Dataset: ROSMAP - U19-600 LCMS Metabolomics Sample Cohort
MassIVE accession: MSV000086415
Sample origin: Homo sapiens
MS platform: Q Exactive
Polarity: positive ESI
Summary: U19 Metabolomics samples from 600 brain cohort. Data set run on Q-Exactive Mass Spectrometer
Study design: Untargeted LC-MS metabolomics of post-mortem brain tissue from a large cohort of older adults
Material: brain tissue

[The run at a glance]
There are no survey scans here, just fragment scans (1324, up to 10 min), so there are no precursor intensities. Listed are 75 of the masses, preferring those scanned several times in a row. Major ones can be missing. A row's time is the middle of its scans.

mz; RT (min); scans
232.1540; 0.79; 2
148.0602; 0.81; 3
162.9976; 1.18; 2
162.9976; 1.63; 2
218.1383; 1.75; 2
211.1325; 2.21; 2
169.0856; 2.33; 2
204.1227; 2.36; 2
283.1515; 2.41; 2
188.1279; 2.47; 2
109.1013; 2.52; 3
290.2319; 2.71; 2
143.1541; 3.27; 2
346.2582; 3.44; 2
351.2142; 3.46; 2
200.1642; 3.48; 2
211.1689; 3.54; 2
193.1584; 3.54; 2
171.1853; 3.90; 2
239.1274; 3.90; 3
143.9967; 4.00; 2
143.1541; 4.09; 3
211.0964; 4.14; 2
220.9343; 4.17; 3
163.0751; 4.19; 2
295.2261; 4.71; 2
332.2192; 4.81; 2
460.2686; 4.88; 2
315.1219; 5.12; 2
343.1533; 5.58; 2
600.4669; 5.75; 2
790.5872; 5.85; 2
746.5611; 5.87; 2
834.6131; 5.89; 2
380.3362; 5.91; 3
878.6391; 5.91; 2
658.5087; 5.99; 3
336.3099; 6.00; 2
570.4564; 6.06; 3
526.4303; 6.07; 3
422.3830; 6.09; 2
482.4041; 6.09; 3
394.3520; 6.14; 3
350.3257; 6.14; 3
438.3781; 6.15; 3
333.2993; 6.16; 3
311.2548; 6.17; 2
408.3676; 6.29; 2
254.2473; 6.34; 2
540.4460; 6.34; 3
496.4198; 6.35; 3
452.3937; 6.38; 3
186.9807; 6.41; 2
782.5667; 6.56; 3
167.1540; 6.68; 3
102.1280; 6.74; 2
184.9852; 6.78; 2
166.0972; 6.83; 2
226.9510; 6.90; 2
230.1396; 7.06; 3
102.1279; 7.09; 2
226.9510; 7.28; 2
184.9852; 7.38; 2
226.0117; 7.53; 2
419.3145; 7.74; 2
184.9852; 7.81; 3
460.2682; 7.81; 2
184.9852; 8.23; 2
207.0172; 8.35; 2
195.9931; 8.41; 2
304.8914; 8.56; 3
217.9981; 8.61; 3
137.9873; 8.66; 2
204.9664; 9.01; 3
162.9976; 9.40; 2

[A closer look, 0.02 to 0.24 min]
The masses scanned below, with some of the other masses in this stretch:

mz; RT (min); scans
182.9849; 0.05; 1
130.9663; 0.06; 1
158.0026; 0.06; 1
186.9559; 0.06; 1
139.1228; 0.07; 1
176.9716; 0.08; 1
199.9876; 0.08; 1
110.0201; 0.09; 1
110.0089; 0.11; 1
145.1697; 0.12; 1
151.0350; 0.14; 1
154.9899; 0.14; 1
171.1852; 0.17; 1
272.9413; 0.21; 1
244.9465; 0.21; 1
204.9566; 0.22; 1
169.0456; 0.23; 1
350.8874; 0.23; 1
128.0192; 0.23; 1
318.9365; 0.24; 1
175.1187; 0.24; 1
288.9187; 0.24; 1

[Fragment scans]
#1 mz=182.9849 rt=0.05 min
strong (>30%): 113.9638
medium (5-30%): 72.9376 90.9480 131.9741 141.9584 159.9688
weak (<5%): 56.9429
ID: Reads as inorganic or metal-containing ion.

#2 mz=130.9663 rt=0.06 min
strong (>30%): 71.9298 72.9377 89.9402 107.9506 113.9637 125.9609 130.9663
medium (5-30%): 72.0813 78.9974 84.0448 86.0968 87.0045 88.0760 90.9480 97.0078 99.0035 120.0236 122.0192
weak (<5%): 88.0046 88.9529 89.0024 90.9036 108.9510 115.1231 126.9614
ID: Probably not a sample metabolite as such: iron adduct ion, FeC2H5NO2+.

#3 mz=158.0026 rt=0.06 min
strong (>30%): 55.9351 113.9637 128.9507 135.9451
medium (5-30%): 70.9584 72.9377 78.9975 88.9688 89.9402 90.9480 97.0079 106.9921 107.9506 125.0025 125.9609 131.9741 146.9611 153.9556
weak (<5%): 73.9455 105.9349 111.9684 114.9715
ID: Reads as inorganic or metal-containing ion.

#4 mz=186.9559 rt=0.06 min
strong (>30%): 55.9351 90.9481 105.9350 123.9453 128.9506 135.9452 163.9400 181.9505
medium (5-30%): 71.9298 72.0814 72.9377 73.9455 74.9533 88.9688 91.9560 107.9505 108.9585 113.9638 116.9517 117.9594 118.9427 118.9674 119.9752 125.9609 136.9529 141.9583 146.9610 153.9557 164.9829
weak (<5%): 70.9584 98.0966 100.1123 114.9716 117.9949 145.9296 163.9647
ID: Reads as inorganic or metal-containing ion.

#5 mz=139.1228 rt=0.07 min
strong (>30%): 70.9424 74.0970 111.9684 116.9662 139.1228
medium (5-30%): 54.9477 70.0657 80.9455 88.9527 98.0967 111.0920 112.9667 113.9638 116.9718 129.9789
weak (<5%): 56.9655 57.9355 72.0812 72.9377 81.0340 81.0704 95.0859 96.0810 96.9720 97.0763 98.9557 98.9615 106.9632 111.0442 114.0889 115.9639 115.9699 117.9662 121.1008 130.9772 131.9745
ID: Tentative composition C8H15N2+. This ion alone may not settle the call. Much of the strong signal is not assigned to this ion.

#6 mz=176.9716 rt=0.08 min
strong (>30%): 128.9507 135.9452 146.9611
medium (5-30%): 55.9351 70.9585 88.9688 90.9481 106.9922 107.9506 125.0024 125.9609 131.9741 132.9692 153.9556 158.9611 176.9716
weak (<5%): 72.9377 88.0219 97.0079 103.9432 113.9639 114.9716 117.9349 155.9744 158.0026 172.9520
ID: Reads as inorganic or metal-containing ion.

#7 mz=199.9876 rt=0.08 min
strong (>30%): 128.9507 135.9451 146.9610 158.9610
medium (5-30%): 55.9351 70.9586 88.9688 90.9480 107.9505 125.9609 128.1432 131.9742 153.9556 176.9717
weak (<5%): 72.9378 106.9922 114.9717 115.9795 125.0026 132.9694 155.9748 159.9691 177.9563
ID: Reads as inorganic or metal-containing ion.

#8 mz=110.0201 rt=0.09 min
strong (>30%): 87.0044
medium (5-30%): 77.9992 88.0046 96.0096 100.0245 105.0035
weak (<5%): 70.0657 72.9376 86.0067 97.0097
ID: Reads as inorganic or metal-containing ion.

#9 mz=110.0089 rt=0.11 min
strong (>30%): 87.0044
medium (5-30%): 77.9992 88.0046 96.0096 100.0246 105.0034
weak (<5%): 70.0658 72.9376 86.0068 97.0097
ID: Probably not a sample metabolite as such: magnesium adduct ion, MgC3H4NO2+.

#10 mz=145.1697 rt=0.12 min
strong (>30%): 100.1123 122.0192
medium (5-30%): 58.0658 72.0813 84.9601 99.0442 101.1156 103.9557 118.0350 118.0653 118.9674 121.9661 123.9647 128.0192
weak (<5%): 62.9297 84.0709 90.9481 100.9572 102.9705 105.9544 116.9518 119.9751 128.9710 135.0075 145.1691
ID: Likely formula C8H20N2 ([M+H]+, ion C8H21N2+). Much of the strong signal is not assigned to this ion.

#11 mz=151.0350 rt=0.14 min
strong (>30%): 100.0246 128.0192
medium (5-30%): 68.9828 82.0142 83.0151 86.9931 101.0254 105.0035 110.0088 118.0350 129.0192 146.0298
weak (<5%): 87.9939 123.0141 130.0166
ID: Probably not a sample metabolite as such: magnesium adduct ion, MgC5H7N2O2+.

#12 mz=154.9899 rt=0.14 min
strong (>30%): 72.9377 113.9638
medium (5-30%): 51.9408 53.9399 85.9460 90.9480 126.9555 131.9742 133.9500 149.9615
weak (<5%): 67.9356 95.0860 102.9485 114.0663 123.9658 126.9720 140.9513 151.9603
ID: Reads as inorganic or metal-containing ion.

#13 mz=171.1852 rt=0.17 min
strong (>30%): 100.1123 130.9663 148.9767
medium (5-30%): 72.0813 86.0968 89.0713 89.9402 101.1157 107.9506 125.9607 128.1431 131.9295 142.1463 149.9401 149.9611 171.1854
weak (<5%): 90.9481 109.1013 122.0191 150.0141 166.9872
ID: The ion is C10H23N2+. A better scan would help confirm this. Much of the strong signal is not assigned to this ion.

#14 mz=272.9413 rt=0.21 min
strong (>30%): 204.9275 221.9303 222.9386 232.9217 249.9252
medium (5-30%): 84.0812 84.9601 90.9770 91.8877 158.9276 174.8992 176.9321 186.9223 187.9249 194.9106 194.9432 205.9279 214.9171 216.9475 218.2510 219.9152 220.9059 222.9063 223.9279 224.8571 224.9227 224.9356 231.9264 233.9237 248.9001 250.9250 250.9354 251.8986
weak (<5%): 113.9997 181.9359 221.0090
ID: Reads as inorganic or metal-containing ion.

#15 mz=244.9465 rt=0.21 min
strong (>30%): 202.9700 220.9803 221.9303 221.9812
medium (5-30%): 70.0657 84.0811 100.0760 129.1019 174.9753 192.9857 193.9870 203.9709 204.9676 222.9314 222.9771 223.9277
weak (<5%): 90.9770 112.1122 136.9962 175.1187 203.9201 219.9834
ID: Reads as inorganic or metal-containing ion.

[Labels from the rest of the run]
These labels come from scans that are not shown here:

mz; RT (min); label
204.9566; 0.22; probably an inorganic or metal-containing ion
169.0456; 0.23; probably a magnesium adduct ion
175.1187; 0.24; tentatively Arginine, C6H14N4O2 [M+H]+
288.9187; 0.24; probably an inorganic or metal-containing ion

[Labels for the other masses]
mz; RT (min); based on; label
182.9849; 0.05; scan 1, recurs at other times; probably an inorganic or metal-containing ion (perhaps background, or a peak's tail)
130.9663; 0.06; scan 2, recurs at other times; probably an iron adduct ion (perhaps background, or a peak's tail)
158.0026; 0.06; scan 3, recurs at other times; probably an inorganic or metal-containing ion (perhaps background, or a peak's tail)
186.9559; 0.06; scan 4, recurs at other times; probably an inorganic or metal-containing ion (perhaps background, or a peak's tail)
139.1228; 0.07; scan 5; tentatively C8H15N2+ (the spectrum may be mixed)
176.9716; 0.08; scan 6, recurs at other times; probably an inorganic or metal-containing ion (perhaps background, or a peak's tail)
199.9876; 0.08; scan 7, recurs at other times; probably an inorganic or metal-containing ion (perhaps background, or a peak's tail)
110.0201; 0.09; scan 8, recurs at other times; probably an inorganic or metal-containing ion (perhaps background, or a peak's tail)
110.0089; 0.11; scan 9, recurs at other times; probably a magnesium adduct ion (perhaps background, or a peak's tail)
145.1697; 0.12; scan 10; probably C8H20N2 [M+H]+ (the spectrum may be mixed)
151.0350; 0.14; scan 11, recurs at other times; probably a magnesium adduct ion (perhaps background, or a peak's tail)
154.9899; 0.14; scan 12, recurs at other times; probably an inorganic or metal-containing ion (perhaps background, or a peak's tail)
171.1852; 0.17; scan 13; probably C10H23N2+ (the spectrum may be mixed)
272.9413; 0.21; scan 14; probably an inorganic or metal-containing ion
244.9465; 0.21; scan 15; probably an inorganic or metal-containing ion
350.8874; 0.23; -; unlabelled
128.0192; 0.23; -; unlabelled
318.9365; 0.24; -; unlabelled